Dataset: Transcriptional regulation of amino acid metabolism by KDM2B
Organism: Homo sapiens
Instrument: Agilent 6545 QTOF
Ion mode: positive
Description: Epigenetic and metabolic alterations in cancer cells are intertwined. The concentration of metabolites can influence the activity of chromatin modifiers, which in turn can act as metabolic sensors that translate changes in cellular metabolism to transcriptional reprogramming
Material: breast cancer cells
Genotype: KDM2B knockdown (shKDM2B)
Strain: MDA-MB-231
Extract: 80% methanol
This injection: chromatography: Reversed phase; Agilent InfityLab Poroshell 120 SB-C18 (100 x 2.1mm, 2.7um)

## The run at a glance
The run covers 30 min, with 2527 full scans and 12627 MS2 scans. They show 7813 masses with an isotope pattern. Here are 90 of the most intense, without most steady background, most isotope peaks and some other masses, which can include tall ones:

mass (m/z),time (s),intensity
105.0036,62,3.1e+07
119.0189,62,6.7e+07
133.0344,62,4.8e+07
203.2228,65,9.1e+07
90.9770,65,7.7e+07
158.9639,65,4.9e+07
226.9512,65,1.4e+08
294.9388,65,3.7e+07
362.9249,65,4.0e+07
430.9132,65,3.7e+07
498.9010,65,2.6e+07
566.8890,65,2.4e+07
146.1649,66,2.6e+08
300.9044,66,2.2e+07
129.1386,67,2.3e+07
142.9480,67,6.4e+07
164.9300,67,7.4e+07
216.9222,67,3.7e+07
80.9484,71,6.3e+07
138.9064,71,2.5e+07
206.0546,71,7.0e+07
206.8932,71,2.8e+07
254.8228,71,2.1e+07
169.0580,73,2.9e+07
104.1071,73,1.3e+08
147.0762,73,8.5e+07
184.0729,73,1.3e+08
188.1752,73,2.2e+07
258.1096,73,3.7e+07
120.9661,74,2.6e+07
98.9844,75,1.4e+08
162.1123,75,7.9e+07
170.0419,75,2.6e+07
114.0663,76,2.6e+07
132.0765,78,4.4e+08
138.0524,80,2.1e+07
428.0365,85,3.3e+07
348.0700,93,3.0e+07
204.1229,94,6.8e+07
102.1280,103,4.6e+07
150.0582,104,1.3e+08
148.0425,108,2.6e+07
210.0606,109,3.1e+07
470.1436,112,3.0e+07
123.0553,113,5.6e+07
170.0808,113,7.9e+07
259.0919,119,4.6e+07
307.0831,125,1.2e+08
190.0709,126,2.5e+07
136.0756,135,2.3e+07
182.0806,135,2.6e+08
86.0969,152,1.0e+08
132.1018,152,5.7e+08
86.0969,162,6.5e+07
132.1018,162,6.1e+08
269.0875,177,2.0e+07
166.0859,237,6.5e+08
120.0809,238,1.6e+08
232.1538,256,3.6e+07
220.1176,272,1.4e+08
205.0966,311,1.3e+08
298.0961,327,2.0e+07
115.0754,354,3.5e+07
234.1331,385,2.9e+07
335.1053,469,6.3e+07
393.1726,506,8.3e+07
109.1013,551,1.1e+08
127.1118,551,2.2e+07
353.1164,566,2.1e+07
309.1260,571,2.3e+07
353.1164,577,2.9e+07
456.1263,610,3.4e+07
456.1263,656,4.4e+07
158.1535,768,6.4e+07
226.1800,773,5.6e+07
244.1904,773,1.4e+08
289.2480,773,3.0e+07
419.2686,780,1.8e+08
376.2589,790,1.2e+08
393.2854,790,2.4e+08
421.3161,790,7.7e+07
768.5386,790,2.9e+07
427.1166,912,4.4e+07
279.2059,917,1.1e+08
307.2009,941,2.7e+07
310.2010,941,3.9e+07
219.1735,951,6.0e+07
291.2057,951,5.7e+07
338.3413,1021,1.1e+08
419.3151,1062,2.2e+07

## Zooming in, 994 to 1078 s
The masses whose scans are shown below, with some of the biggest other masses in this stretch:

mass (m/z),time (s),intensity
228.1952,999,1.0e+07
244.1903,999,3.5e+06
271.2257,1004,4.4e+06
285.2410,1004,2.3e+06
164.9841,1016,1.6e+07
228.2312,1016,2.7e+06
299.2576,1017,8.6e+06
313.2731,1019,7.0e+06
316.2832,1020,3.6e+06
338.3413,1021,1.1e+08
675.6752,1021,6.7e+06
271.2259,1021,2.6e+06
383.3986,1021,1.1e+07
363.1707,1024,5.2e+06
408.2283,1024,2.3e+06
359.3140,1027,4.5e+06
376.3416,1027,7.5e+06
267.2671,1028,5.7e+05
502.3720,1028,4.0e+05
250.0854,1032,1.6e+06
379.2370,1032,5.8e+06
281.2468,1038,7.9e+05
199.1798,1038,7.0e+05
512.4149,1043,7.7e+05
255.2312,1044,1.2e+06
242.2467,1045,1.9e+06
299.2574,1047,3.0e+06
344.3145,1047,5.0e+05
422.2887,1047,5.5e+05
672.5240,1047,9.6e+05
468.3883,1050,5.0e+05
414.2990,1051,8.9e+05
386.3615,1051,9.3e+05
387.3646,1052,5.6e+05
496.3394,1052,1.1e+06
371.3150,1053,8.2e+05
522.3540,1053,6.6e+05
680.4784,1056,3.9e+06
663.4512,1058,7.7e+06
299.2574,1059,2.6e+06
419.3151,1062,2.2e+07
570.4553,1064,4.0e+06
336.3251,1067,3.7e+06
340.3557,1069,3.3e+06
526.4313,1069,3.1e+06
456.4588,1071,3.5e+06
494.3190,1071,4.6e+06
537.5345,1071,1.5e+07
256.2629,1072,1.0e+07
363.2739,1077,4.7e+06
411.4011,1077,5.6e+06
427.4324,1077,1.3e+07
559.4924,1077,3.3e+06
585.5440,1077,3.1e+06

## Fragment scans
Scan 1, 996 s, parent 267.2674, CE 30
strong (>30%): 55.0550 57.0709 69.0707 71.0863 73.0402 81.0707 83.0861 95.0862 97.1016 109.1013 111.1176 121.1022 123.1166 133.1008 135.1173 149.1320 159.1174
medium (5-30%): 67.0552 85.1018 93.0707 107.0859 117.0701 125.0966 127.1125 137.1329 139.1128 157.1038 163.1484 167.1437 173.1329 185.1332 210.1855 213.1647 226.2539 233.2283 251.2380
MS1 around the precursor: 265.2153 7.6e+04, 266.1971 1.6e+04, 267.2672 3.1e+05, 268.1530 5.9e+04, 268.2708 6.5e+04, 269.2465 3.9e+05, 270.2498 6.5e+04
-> Composition C18H35O+; not identified further.
Fragment ions: 55.0550: C4H7+ | 57.0709: C4H9+ | 67.0552: C5H7+ | 69.0707: C5H9+ (C13H26O lost) | 71.0863: C5H11+ (C13H24O lost) | 81.0707: C6H9+ (C12H26O lost) | 83.0861: C6H11+ (C12H24O lost) | 85.1018: C6H13+ (C12H22O lost) | 93.0707: C7H9+ | 95.0862: C7H11+ (C11H24O lost) | 97.1016: C7H13+ (C11H22O lost) | 107.0859: C8H11+ | 109.1013: C8H13+ (C10H22O lost) | 111.1176: C8H15+ (C10H20O lost) | 121.1022: C9H13+ | 123.1166: C9H15+ (C9H20O lost) | 125.0966: C8H13O+ (C10H22 lost) | 127.1125: C8H15O+ (C10H20 lost) | 135.1173: C10H15+ | 137.1329: C10H17+ (C8H18O lost) | 139.1128: C9H15O+ (C9H20 lost) | 167.1437: C11H19O+ (C7H16 lost) | 251.2380: C17H31O+ (CH4 lost)

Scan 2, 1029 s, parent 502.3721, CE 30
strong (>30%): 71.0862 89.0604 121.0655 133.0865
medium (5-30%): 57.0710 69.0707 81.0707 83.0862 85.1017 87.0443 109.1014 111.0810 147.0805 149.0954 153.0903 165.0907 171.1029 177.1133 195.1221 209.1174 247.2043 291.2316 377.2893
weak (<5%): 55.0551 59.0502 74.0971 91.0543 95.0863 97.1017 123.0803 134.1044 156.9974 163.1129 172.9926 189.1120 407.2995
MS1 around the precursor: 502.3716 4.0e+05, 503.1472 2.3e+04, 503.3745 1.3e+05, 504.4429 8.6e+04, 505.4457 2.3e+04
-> Ion C27H52NO7+, likely [M+NH4]+ of C27H48O7; structure open. Class: Benzene and substituted derivatives.
Fragment ions: 55.0551: C4H7+ | 57.0710: C4H9+ | 69.0707: C5H9+ | 71.0862: C5H11+ | 81.0707: C6H9+ | 83.0862: C6H11+ | 85.1017: C6H13+ | 87.0443: C4H7O2+ | 97.1017: C7H13+ | 109.1014: C8H13+ | 111.0810: C7H11O+ | 121.0655: C8H9O+ | 147.0805: C10H11O+ | 163.1129: C11H15O+ | 165.0907: C10H13O2+ | 171.1029: C9H15O3+ | 189.1120: C9H17O4+ | 209.1174: C12H17O3+
Chance of each structure for C27H48O7 [M+NH4]+: CCCCCCC(C)(C)c1ccc(OCCOCCOCCOCCOCCOCCO)cc1: 21% | CCCCCCCCCc1ccc(OCCOCCOCCOCCOCCOCCO)cc1: 14% | none of these: 65%

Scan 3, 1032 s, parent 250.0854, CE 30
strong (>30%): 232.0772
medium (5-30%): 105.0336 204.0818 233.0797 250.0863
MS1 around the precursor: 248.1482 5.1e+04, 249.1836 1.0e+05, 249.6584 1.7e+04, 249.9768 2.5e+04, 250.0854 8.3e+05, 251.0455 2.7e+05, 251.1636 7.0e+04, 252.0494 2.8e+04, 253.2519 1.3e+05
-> Composition C16H12NO2+; not identified further.
Fragment ions: 105.0336: C7H5O+ (C9H7NO lost) | 204.0818: C15H10N+ (CH2O2 lost) | 232.0772: C16H10NO+ (H2O lost) | 250.0863: C16H12NO2+ precursor

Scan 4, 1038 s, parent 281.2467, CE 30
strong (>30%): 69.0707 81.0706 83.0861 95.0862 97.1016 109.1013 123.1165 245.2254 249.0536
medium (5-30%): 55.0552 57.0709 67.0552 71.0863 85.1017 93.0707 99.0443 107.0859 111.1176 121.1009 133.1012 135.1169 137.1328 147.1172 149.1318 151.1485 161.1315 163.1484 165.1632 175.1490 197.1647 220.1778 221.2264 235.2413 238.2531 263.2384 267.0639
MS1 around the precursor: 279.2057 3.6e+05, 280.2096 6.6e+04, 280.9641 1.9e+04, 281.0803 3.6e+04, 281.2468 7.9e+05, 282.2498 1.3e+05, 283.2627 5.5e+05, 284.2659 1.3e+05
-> Composition C18H33O2+; not identified further.
Fragment ions: 55.0552: C4H7+ | 57.0709: C4H9+ | 67.0552: C5H7+ | 69.0707: C5H9+ | 71.0863: C5H11+ | 81.0706: C6H9+ | 83.0861: C6H11+ (C12H22O2 lost) | 85.1017: C6H13+ (C12H20O2 lost) | 93.0707: C7H9+ (C11H24O2 lost) | 95.0862: C7H11+ (C11H22O2 lost) | 97.1016: C7H13+ (C11H20O2 lost) | 99.0443: C5H7O2+ (C13H26 lost) | 107.0859: C8H11+ (C10H22O2 lost) | 109.1013: C8H13+ (C10H20O2 lost) | 111.1176: C8H15+ (C10H18O2 lost) | 121.1009: C9H13+ (C9H20O2 lost) | 123.1165: C9H15+ (C9H18O2 lost) | 133.1012: C10H13+ | 135.1169: C10H15+ (C8H18O2 lost) | 137.1328: C10H17+ (C8H16O2 lost) | 147.1172: C11H15+ | 151.1485: C11H19+ (C7H14O2 lost) | 163.1484: C12H19+ (C6H14O2 lost) | 221.2264: C16H29+ (C2H4O2 lost) | 263.2384: C18H31O+ (H2O lost)

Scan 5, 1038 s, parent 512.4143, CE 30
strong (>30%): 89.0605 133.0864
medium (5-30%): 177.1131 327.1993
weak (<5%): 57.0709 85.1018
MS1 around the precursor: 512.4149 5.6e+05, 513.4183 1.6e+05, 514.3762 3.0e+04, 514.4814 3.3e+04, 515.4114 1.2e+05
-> Ion C26H58NO8+, likely [M+NH4]+ of C26H54O8; structure open. Class: Organooxygen compounds.
Fragment ions: 57.0709: C4H9+ | 89.0605: C4H9O2+ | 133.0864: C6H13O3+ | 177.1131: C8H17O4+
Chance of each structure for C26H54O8 [M+NH4]+: Dodecylheptaglycol, CCCCCCCCCCCCOCCOCCOCCOCCOCCOCCOCCO: 32% | CCCCCCCCCCC(C)OCCOCCOCCOCCOCCOCCOCCO (in silico): 4% | none of these: 64%

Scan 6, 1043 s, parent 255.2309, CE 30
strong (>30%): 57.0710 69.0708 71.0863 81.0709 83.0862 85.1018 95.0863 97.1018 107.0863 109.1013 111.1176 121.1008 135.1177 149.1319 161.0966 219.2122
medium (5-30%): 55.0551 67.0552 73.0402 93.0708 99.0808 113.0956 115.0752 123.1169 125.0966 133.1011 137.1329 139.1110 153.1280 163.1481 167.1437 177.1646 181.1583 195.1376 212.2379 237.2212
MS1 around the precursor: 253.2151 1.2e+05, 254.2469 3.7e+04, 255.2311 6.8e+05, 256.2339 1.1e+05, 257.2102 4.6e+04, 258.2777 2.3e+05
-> Composition C16H31O2+; not identified further. Class: Fatty Acyls.
Fragment ions: 55.0551: C4H7+ | 57.0710: C4H9+ (C12H22O2 lost) | 67.0552: C5H7+ (C11H24O2 lost) | 69.0708: C5H9+ (C11H22O2 lost) | 71.0863: C5H11+ (C11H20O2 lost) | 81.0709: C6H9+ (C10H22O2 lost) | 83.0862: C6H11+ (C10H20O2 lost) | 85.1018: C6H13+ (C10H18O2 lost) | 93.0708: C7H9+ | 95.0863: C7H11+ (C9H20O2 lost) | 97.1018: C7H13+ (C9H18O2 lost) | 99.0808: C6H11O+ (C10H20O lost) | 107.0863: C8H11+ | 109.1013: C8H13+ (C8H18O2 lost) | 111.1176: C8H15+ (C8H16O2 lost) | 113.0956: C7H13O+ (C9H18O lost) | 115.0752: C6H11O2+ (C10H20 lost) | 121.1008: C9H13+ | 123.1169: C9H15+ (C7H16O2 lost) | 125.0966: C8H13O+ (C8H18O lost) | 133.1011: C10H13+ | 135.1177: C10H15+ | 137.1329: C10H17+ (C6H14O2 lost) | 153.1280: C10H17O+ (C6H14O lost) | 167.1437: C11H19O+ (C5H12O lost) | 177.1646: C13H21+ | 219.2122: C16H27+ (2 H2O lost) | 237.2212: C16H29O+ (H2O lost)

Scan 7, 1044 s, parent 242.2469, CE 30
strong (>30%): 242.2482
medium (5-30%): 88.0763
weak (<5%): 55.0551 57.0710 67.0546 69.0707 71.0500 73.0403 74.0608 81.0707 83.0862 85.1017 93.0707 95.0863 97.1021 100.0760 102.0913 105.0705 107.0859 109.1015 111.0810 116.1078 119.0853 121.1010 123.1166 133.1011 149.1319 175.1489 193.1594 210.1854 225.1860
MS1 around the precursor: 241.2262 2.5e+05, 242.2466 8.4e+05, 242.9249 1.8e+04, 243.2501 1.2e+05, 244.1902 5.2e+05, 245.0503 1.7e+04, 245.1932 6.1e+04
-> Ion C15H32NO+, likely [M+H]+ of C15H31NO; structure open.
Fragment ions: 55.0551: C4H7+ (C11H25NO lost) | 57.0710: C4H9+ (C11H23NO lost) | 67.0546: C5H7+ | 69.0707: C5H9+ (C10H23NO lost) | 71.0500: C4H7O+ (C11H25N lost) | 74.0608: C3H8NO+ (C12H24 lost) | 81.0707: C6H9+ | 83.0862: C6H11+ (C9H21NO lost) | 85.1017: C6H13+ (C9H19NO lost) | 88.0763: C4H10NO+ (C11H22 lost) | 93.0707: C7H9+ | 95.0863: C7H11+ | 97.1021: C7H13+ (C8H19NO lost) | 100.0760: C5H10NO+ (C10H22 lost) | 102.0913: C5H12NO+ (C10H20 lost) | 107.0859: C8H11+ | 109.1015: C8H13+ | 111.0810: C7H11O+ | 116.1078: C6H14NO+ (C9H18 lost) | 121.1010: C9H13+ | 123.1166: C9H15+ | 242.2482: C15H32NO+ precursor

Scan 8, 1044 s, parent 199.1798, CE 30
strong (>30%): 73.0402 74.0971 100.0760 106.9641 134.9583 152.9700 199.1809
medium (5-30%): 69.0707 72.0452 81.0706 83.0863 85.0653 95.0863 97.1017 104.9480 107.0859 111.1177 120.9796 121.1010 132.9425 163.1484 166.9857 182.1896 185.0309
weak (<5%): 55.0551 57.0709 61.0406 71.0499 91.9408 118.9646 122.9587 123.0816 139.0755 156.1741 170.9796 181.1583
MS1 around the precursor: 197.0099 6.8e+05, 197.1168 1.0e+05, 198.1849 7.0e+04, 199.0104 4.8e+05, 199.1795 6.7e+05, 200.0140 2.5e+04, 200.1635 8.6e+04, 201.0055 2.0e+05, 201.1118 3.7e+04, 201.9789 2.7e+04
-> Ion C11H23N2O+, likely [M+H]+ of C11H22N2O; structure open.
Fragment ions: 55.0551: C4H7+ (C7H16N2O lost) | 57.0709: C4H9+ (C7H14N2O lost) | 69.0707: C5H9+ (C6H14N2O lost) | 71.0499: C4H7O+ (C7H16N2 lost) | 72.0452: C3H6NO+ (C8H17N lost) | 73.0402: C2H5N2O+ (C9H18 lost) | 74.0971: C4H12N+ (C7H11NO lost) | 81.0706: C6H9+ (C5H14N2O lost) | 83.0863: C6H11+ (C5H12N2O lost) | 85.0653: C5H9O+ (C6H14N2 lost) | 95.0863: C7H11+ (C4H12N2O lost) | 97.1017: C7H13+ (C4H10N2O lost) | 100.0760: C5H10NO+ (C6H13N lost) | 107.0859: C8H11+ | 111.1177: C8H15+ (C3H8N2O lost) | 121.1010: C9H13+ | 199.1809: C11H23N2O+ precursor
Chance of each structure for C11H22N2O [M+H]+: 3-cyclohexyl-1,1-diethylurea, CCN(CC)C(=O)NC1CCCCC1: 10% | none of these: 90%

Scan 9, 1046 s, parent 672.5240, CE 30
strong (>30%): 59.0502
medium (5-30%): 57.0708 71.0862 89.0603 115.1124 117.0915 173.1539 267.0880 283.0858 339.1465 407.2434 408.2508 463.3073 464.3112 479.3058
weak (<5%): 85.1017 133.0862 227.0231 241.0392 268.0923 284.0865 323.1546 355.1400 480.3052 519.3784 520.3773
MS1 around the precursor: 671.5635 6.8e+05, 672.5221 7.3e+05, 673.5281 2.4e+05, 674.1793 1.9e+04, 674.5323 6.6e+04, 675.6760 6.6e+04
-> Ion C34H74NO11+, likely [M+NH4]+ of C34H70O11; structure open. Class: Organooxygen compounds.
Fragment ions: 57.0708: C4H9+ | 59.0502: C3H7O+ | 71.0862: C5H11+ | 89.0603: C4H9O2+ | 115.1124: C7H15O+ | 117.0915: C6H13O2+ | 173.1539: C10H21O2+
Chance of each structure for C34H70O11 [M+NH4]+: CCCCOC(C)COC(C)COC(C)COC(C)COC(C)COC(C)COC(C)COC(C)COC(C)COC(C)CO: 11% | CCCCOCC(C)OCC(C)OCC(C)OCC(C)OCC(C)OCC(C)OCC(C)OCC(C)OCC(C)OCC(C)O (in silico): 7% | none of these: 82%

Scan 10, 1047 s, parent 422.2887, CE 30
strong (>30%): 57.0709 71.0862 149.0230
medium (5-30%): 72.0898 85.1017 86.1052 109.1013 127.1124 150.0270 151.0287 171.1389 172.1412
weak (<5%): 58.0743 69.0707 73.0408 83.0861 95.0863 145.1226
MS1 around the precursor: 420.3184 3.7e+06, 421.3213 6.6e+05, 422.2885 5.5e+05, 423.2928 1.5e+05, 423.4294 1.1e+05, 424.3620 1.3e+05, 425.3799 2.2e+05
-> Ion C24H40NO5+, likely [M+NH4]+ of C24H36O5; structure open. Class: Benzene and substituted derivatives.
Fragment ions: 57.0709: C4H9+ | 71.0862: C5H11+ | 83.0861: C6H11+ | 85.1017: C6H13+ | 95.0863: C7H11+ | 109.1013: C8H13+ | 127.1124: C8H15O+ | 145.1226: C8H17O2+ | 149.0230: C8H5O3+ | 171.1389: C10H19O2+

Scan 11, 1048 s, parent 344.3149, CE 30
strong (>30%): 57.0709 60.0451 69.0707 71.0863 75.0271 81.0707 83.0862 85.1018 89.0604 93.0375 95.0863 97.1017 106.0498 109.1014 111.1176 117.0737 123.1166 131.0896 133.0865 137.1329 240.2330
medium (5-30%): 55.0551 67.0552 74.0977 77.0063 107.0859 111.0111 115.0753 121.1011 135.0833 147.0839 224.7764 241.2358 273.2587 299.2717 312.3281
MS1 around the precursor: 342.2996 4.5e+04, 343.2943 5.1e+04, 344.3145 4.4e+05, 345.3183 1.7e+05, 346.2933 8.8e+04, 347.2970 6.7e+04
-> Composition C20H42NO3+; not identified further.
Fragment ions: 55.0551: C4H7+ | 57.0709: C4H9+ | 60.0451: C2H6NO+ | 67.0552: C5H7+ | 69.0707: C5H9+ | 71.0863: C5H11+ | 74.0977: C4H12N+ | 81.0707: C6H9+ | 83.0862: C6H11+ | 85.1018: C6H13+ | 95.0863: C7H11+ | 97.1017: C7H13+ | 106.0498: C3H8NO3+ | 107.0859: C8H11+ | 109.1014: C8H13+ | 111.1176: C8H15+ | 115.0753: C6H11O2+ | 121.1011: C9H13+ | 123.1166: C9H15+ | 137.1329: C10H17+ | 240.2330: C15H30NO+ (C5H12O2 lost) | 273.2587: C20H33+

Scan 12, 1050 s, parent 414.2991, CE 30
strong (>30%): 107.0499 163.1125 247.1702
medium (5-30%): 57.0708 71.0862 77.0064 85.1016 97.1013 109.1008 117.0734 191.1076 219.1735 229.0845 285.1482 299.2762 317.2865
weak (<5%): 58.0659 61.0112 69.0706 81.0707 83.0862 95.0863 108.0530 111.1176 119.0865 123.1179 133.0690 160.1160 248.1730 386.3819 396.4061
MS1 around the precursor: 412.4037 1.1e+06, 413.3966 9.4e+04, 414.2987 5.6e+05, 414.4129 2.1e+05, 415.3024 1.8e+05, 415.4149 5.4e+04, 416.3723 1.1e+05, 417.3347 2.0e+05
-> Ion C26H40NO3+, likely [M+NH4]+ of C26H36O3; structure open.
Fragment ions: 57.0708: C4H9+ | 69.0706: C5H9+ | 71.0862: C5H11+ | 85.1016: C6H13+ | 95.0863: C7H11+ | 97.1013: C7H13+ | 107.0499: C7H7O+ | 109.1008: C8H13+ | 163.1125: C11H15O+ | 191.1076: C12H15O2+ | 247.1702: C16H23O2+ (C10H17NO lost)

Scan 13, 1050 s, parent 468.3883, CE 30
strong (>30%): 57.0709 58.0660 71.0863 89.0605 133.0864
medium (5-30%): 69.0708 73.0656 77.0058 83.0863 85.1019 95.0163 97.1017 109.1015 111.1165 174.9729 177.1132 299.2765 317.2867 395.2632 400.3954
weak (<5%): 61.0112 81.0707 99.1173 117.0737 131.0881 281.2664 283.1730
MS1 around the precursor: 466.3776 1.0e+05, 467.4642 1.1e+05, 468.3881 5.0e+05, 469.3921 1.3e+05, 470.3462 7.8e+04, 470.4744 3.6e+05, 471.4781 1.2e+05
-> Composition C24H54NO7+; not identified further. Class: Organooxygen compounds.
Fragment ions: 57.0709: C4H9+ | 69.0708: C5H9+ | 71.0863: C5H11+ | 73.0656: C4H9O+ | 83.0863: C6H11+ | 85.1019: C6H13+ | 97.1017: C7H13+ | 109.1015: C8H13+ | 111.1165: C8H15+

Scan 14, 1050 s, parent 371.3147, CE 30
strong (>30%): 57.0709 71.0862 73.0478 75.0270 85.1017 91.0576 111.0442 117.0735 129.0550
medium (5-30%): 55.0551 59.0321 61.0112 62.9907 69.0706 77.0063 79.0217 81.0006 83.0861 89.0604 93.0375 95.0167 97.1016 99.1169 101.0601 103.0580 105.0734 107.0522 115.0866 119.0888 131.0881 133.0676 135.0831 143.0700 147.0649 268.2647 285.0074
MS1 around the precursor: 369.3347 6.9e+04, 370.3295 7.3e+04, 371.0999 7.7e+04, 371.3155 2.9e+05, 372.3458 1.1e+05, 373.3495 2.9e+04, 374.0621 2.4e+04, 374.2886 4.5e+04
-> Ion C22H43O4+, likely [M+H]+ of C22H42O4; structure open. Class: Fatty Acyls.
Fragment ions: 55.0551: C4H7+ | 57.0709: C4H9+ | 69.0706: C5H9+ | 71.0862: C5H11+ | 83.0861: C6H11+ | 85.1017: C6H13+ | 97.1016: C7H13+ | 99.1169: C7H15+ | 101.0601: C5H9O2+ | 111.0442: C6H7O2+ | 129.0550: C6H9O3+ | 143.0700: C7H11O3+ | 147.0649: C6H11O4+
Chance of each structure for C22H42O4 [M+H]+: Di(2-ethylhexyl) adipate, CCCCC(CC)COC(=O)CCCCC(=O)OCC(CC)CCCC: 14% | Dioctyl adipate, CCCCCCCCOC(=O)CCCCC(=O)OCCCCCCCC: 5% | 6-O-(3-methylbutyl) 1-O-undecyl hexanedioate, CCCCCCCCCCCOC(=O)CCCCC(=O)OCCC(C)C: 4% | 6-(14-methylpentadecoxy)-6-oxohexanoic acid, CC(C)CCCCCCCCCCCCCOC(=O)CCCCC(=O)O: 4% | none of these: 73%

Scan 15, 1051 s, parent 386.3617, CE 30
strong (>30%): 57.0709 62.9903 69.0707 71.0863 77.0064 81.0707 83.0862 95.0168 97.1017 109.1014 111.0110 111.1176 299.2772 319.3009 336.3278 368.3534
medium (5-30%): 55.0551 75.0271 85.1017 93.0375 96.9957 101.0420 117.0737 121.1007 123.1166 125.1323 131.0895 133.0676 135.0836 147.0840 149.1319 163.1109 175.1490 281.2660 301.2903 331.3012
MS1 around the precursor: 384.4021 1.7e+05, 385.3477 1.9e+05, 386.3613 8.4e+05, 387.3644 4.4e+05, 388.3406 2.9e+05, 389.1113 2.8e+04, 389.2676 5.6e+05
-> Composition C23H48NO3+; not identified further.
Fragment ions: 55.0551: C4H7+ | 57.0709: C4H9+ | 69.0707: C5H9+ | 71.0863: C5H11+ | 81.0707: C6H9+ | 83.0862: C6H11+ | 85.1017: C6H13+ | 97.1017: C7H13+ | 109.1014: C8H13+ | 111.1176: C8H15+ | 121.1007: C9H13+ | 123.1166: C9H15+ | 125.1323: C9H17+ | 175.1490: C13H19+ | 301.2903: C22H37+ | 319.3009: C22H39O+ | 336.3278: C22H42NO+ | 368.3534: C23H46NO2+ (H2O lost)

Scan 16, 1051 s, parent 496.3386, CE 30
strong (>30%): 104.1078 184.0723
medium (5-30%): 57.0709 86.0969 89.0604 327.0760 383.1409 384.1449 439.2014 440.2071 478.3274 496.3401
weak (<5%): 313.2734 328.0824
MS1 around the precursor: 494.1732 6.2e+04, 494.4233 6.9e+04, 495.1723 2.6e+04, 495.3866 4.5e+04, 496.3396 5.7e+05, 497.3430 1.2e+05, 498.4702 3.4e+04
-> Composition C24H51NO7P+; not identified further. A better scan would help confirm this.

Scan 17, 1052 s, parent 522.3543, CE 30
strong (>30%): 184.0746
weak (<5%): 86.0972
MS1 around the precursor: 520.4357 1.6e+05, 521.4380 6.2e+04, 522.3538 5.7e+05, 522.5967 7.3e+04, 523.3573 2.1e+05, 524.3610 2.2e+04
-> Composition C26H53NO7P+; not identified further. Class: Glycerophospholipids.
Fragment ions: 86.0972: C5H12N+ | 184.0746: C5H15NO4P+

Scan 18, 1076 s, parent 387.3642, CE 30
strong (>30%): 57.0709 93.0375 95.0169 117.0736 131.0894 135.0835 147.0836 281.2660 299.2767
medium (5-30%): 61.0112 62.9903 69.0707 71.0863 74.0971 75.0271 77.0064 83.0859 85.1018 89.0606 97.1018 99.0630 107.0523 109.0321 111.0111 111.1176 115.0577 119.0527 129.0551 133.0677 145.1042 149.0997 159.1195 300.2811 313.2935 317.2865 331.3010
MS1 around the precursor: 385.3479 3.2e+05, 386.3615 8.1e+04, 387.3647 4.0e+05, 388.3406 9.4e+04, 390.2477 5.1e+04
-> By mass alone: 129.0551 C6H9O3+, 111.1176 C8H15+, 97.1018 C7H13+, 89.0606 C4H9O2+, 85.1018 C6H13+, 83.0859 C6H11+, 74.0971 C4H12N+, 71.0863 C5H11+, 69.0707 C5H9+. Possible markers: 89.0606 (polyethylene glycol unit).

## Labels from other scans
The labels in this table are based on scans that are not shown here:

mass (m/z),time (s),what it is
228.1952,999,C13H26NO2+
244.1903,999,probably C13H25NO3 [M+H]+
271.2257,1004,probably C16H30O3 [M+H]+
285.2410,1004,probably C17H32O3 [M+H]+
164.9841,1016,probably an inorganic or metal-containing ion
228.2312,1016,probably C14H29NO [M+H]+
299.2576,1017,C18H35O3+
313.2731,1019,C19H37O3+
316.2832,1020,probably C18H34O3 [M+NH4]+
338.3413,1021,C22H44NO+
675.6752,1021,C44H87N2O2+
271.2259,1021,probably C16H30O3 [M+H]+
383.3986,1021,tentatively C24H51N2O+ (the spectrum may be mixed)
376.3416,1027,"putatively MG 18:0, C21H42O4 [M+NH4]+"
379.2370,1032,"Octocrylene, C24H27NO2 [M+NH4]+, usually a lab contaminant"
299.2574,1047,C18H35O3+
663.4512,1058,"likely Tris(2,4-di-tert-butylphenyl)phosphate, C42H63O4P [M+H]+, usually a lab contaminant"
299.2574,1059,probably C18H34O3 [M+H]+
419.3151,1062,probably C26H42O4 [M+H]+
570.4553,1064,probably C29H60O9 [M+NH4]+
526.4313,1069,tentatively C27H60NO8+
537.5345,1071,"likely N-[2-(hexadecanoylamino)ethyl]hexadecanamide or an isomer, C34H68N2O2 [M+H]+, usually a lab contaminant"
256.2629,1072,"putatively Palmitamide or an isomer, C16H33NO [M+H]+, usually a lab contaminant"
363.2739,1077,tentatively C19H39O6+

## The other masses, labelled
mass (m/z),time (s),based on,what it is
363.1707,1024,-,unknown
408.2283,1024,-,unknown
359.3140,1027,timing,probably [M+H]+ of the molecule that gives 376.3416 (putatively MG 18:0)
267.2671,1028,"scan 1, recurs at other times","C18H35O+ (perhaps background, or a peak's tail)"
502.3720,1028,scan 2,probably C27H48O7 [M+NH4]+
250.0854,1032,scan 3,C16H12NO2+
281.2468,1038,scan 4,C18H33O2+
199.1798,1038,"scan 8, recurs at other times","probably C11H22N2O [M+H]+ (perhaps background, or a peak's tail)"
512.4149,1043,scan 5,probably C26H54O8 [M+NH4]+
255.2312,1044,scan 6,C16H31O2+
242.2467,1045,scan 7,probably C15H31NO [M+H]+
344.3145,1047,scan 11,C20H42NO3+
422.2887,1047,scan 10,probably C24H36O5 [M+NH4]+
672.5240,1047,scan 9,"probably C34H70O11 [M+NH4]+, in a PEG-type series, so probably a contaminant"
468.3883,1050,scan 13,C24H54NO7+
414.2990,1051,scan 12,probably C26H36O3 [M+NH4]+
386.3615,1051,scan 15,C23H48NO3+
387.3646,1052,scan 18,unknown
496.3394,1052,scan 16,probably C24H51NO7P+
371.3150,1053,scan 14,probably C22H42O4 [M+H]+
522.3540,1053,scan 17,C26H53NO7P+
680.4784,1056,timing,"probably [M+NH4]+ of the molecule that gives 663.4512 (likely Tris(2,4-di-tert-butylphenyl)phosphate), usually a lab contaminant"
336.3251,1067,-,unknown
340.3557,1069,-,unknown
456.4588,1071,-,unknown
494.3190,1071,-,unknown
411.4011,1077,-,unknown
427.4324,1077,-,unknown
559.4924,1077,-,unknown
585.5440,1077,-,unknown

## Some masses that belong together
- At 1027 s, 2 masses probably come from one molecule, putatively MG 18:0 (C21H42O4): 376.3416 [M+NH4]+ and 359.3140 [M+H]+.
- At 1058 s, 2 masses probably come from one molecule, likely Tris(2,4-di-tert-butylphenyl)phosphate (C42H63O4P), usually a lab contaminant: 663.4512 [M+H]+ and 680.4784 [M+NH4]+.